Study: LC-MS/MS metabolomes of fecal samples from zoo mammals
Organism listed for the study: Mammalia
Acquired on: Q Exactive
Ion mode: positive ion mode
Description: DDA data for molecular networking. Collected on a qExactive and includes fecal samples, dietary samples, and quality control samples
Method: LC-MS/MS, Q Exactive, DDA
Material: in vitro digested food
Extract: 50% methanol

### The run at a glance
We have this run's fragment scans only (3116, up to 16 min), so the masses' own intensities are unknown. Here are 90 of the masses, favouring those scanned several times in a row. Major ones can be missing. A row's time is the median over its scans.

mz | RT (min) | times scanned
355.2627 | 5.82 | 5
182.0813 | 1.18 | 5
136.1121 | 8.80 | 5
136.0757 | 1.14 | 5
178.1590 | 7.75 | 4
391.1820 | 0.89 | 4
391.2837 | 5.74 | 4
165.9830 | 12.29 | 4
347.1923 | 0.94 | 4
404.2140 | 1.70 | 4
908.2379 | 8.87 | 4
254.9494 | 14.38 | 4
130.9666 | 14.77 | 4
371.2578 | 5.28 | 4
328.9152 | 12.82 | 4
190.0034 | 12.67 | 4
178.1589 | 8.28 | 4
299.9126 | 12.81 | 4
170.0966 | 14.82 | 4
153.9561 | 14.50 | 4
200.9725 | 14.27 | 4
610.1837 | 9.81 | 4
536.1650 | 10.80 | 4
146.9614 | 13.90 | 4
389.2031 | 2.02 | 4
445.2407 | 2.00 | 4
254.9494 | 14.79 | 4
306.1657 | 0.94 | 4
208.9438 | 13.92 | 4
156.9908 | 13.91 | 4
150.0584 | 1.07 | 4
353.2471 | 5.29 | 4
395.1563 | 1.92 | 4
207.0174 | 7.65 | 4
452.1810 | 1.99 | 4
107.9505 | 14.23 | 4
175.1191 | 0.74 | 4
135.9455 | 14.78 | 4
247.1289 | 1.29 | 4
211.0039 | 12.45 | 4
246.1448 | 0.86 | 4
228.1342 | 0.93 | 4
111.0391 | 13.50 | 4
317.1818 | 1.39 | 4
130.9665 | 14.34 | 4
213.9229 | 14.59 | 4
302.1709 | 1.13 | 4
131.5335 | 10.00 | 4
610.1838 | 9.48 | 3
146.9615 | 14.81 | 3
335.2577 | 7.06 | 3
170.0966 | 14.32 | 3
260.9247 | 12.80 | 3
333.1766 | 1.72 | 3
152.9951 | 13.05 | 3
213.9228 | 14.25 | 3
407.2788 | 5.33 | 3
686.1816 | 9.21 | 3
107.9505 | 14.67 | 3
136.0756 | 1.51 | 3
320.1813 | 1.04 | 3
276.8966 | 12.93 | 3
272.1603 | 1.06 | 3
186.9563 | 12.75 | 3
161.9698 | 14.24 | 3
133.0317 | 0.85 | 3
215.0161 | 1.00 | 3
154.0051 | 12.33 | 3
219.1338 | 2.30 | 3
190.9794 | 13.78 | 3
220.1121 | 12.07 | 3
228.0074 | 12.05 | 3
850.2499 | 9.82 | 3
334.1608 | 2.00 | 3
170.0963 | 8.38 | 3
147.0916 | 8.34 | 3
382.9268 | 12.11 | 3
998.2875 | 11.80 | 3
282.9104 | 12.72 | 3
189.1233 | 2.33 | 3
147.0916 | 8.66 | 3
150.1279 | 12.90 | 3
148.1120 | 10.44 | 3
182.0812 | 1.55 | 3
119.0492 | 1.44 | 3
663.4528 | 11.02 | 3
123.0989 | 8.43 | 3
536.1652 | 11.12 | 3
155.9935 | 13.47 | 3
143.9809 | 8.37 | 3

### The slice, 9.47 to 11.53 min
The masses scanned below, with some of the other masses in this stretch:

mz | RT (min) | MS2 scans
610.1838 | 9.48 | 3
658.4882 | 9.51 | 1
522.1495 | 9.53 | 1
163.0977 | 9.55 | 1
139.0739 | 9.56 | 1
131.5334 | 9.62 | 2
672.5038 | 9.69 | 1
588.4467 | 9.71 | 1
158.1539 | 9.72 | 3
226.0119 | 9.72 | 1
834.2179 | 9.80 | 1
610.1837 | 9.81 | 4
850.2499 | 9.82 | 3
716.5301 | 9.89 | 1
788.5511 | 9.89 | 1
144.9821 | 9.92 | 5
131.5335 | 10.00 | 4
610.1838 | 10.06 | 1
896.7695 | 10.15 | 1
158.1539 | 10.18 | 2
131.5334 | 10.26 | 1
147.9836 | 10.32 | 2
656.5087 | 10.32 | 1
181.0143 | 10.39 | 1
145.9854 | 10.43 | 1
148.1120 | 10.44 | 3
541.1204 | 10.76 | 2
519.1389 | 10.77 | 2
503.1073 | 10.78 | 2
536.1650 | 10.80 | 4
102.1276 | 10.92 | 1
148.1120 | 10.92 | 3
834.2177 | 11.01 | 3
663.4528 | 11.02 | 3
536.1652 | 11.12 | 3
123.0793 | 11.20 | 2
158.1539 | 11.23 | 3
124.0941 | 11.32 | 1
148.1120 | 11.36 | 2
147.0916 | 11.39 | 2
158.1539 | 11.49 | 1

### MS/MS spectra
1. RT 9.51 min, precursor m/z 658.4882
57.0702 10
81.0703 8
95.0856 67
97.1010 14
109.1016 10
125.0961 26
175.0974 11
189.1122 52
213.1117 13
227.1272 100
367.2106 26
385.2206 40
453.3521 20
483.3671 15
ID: Ion formula probably C36H68NO9+.
Assigned peaks: 57.0702 C4H9+ | 81.0703 C6H9+ | 95.0856 C7H11+ | 97.1010 C7H13+ | 109.1016 C8H13+ | 125.0961 C8H13O+ | 189.1122 C9H17O4+ | 213.1117 C11H17O4+ | 227.1272 C12H19O4+ | 385.2206 C20H33O7+ | 483.3671 C28H51O6+

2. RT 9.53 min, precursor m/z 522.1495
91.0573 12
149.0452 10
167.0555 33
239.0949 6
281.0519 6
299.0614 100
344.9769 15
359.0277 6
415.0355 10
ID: Likely siloxane background ion.

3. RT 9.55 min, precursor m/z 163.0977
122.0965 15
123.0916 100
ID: Ion C8H11N4+, likely [M+H]+ of C8H10N4; structure open.
Assigned peaks: 123.0916 C7H11N2+ (loss of CN2)

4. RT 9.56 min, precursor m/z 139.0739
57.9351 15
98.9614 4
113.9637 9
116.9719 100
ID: Likely inorganic or metal-containing ion.

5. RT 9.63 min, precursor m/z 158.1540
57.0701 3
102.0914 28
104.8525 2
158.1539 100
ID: Ion C9H20NO+, likely [M+H]+ of C9H19NO; structure open.
Candidates for C9H19NO [M+H]+, with the chance of each: N-tert-butyl-2,2-dimethylpropanamide, CC(C)(C)NC(=O)C(C)(C)C (12%) | 1-(tert-butylamino)pentan-2-one, CCCC(=O)CNC(C)(C)C (5%) | 3-(tert-butylamino)pentan-2-one, CCC(NC(C)(C)C)C(C)=O (4%) | not listed (79%)
Assigned peaks: 57.0701 C4H9+ | 102.0914 C5H12NO+ (loss of C4H8) | 158.1539 C9H20NO+ (precursor)

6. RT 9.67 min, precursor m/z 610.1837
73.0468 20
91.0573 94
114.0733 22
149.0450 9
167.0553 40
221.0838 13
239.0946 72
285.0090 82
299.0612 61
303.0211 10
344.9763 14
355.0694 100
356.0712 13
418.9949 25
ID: Likely siloxane background ion.

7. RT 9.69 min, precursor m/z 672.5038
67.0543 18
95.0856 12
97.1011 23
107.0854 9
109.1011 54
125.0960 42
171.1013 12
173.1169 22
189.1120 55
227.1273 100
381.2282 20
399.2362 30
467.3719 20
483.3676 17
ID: Ion formula probably C37H70NO9+.
Assigned peaks: 67.0543 C5H7+ | 95.0856 C7H11+ | 97.1011 C7H13+ | 107.0854 C8H11+ | 109.1011 C8H13+ | 125.0960 C8H13O+ | 171.1013 C9H15O3+ | 173.1169 C9H17O3+ | 189.1120 C9H17O4+ | 227.1273 C12H19O4+ | 399.2362 C21H35O7+ | 467.3719 C28H51O5+ | 483.3676 C28H51O6+

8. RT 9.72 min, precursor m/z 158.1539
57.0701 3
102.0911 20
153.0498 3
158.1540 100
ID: Ion C9H20NO+, likely [M+H]+ of C9H19NO; structure open.
Candidates for C9H19NO [M+H]+, with the chance of each: N-tert-butyl-2,2-dimethylpropanamide, CC(C)(C)NC(=O)C(C)(C)C (12%) | N,N-dibutylformamide, CCCCN(C=O)CCCC (6%) | 3-(tert-butylamino)pentan-2-one, CCC(NC(C)(C)C)C(C)=O (5%) | not listed (77%)
Assigned peaks: 57.0701 C4H9+ | 102.0911 C5H12NO+ (loss of C4H8) | 158.1540 C9H20NO+ (precursor)

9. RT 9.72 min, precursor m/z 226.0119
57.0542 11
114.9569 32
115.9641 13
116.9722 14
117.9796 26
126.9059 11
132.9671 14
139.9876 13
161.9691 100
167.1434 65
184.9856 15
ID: Likely inorganic or metal-containing ion.

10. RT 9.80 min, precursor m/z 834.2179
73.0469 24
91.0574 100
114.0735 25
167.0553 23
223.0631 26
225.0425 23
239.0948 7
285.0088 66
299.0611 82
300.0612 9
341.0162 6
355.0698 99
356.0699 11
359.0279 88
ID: Likely siloxane background ion.

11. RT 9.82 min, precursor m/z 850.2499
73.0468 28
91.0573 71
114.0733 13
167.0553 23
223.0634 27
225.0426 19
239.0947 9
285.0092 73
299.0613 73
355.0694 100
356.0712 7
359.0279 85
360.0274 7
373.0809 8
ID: Likely siloxane background ion.

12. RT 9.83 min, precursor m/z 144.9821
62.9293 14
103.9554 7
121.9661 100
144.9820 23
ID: Likely inorganic or metal-containing ion.

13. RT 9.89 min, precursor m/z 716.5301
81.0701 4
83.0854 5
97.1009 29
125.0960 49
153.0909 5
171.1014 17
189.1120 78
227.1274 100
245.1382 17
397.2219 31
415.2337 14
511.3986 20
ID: Ion formula probably C39H74NO10+.
Assigned peaks: 81.0701 C6H9+ | 83.0854 C6H11+ | 97.1009 C7H13+ | 125.0960 C8H13O+ | 153.0909 C9H13O2+ | 171.1014 C9H15O3+ | 189.1120 C9H17O4+ | 227.1274 C12H19O4+ | 245.1382 C12H21O5+ | 415.2337 C21H35O8+ | 511.3986 C30H55O6+

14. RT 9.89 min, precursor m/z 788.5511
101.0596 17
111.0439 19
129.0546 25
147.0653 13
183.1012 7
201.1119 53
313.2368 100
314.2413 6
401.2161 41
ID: Ion C42H78NO12+, likely [M+NH4]+ of C42H74O12; structure open.
Assigned peaks: 101.0596 C5H9O2+ | 111.0439 C6H7O2+ | 129.0546 C6H9O3+ | 147.0653 C6H11O4+ | 183.1012 C10H15O3+ | 201.1119 C10H17O4+ | 313.2368 C18H33O4+ | 401.2161 C20H33O8+

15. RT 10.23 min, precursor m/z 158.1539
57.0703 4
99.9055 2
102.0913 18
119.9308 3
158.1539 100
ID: Ion C9H20NO+, likely [M+H]+ of C9H19NO; structure open.
Assigned peaks: 57.0703 C4H9+ | 102.0913 C5H12NO+ (loss of C4H8) | 158.1539 C9H20NO+ (precursor)

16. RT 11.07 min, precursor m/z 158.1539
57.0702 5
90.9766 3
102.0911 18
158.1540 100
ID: Ion C9H20NO+, likely [M+H]+ of C9H19NO; structure open.
Assigned peaks: 57.0702 C4H9+ | 102.0911 C5H12NO+ (loss of C4H8) | 158.1540 C9H20NO+ (precursor)

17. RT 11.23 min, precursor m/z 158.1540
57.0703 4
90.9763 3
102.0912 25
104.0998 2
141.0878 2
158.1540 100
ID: Ion C9H20NO+, likely [M+H]+ of C9H19NO; structure open.
Candidates for C9H19NO [M+H]+, with the chance of each: N,N-dibutylformamide, CCCCN(C=O)CCCC (37%) | N-tert-butyl-2,2-dimethylpropanamide, CC(C)(C)NC(=O)C(C)(C)C (6%) | N-butyl-N-(2-methylpropyl)formamide, CCCCN(C=O)CC(C)C (3%) | not listed (54%)
Assigned peaks: 57.0703 C4H9+ | 102.0912 C5H12NO+ (loss of C4H8) | 158.1540 C9H20NO+ (precursor)

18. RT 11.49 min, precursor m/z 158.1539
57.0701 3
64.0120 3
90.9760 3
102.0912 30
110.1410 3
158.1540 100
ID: Ion C9H20NO+, likely [M+H]+ of C9H19NO; structure open.
Candidates for C9H19NO [M+H]+, with the chance of each: N,N-dibutylformamide, CCCCN(C=O)CCCC (43%) | N-tert-butyl-2,2-dimethylpropanamide, CC(C)(C)NC(=O)C(C)(C)C (6%) | N-butyl-N-(2-methylpropyl)formamide, CCCCN(C=O)CC(C)C (3%) | not listed (48%)
Assigned peaks: 57.0701 C4H9+ | 102.0912 C5H12NO+ (loss of C4H8) | 158.1540 C9H20NO+ (precursor)

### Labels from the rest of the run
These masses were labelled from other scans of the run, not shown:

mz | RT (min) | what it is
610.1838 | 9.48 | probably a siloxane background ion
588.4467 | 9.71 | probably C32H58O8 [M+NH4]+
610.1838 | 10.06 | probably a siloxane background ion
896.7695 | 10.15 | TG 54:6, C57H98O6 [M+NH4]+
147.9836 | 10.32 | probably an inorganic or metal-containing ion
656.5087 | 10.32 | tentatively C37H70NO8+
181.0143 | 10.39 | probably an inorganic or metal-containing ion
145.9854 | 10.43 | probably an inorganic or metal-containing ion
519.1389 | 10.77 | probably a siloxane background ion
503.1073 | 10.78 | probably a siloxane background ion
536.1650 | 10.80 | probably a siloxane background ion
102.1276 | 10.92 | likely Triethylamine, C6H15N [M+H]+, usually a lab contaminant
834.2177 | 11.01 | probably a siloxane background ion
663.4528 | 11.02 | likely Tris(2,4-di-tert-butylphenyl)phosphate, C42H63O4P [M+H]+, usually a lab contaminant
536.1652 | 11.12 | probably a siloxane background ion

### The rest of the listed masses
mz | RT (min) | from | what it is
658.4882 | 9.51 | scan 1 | tentatively C36H68NO9+
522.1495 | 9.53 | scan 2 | probably a siloxane background ion
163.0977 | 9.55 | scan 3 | probably C8H10N4 [M+H]+
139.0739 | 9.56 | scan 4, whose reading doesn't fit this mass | no label
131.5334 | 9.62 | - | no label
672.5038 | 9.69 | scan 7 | tentatively C37H70NO9+
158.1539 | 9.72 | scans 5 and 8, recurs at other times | probably C9H19NO [M+H]+ (perhaps background, or a peak's tail)
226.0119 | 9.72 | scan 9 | probably an inorganic or metal-containing ion
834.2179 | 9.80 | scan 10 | probably a siloxane background ion
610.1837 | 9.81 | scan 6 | probably a siloxane background ion
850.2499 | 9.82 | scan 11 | probably a siloxane background ion
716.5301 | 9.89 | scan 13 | tentatively C39H74NO10+
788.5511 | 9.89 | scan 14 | probably C42H74O12 [M+NH4]+
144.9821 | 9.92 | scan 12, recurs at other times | probably an inorganic or metal-containing ion (perhaps background, or a peak's tail)
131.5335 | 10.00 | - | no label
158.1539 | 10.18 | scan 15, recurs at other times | probably C9H19NO [M+H]+ (perhaps background, or a peak's tail)
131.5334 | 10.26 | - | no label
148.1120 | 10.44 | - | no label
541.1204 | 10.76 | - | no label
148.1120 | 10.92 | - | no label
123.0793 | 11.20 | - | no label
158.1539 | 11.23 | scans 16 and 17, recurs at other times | probably C9H19NO [M+H]+ (perhaps background, or a peak's tail)
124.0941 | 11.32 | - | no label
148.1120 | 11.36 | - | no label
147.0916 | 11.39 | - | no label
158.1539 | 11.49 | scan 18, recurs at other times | probably C9H19NO [M+H]+ (perhaps background, or a peak's tail)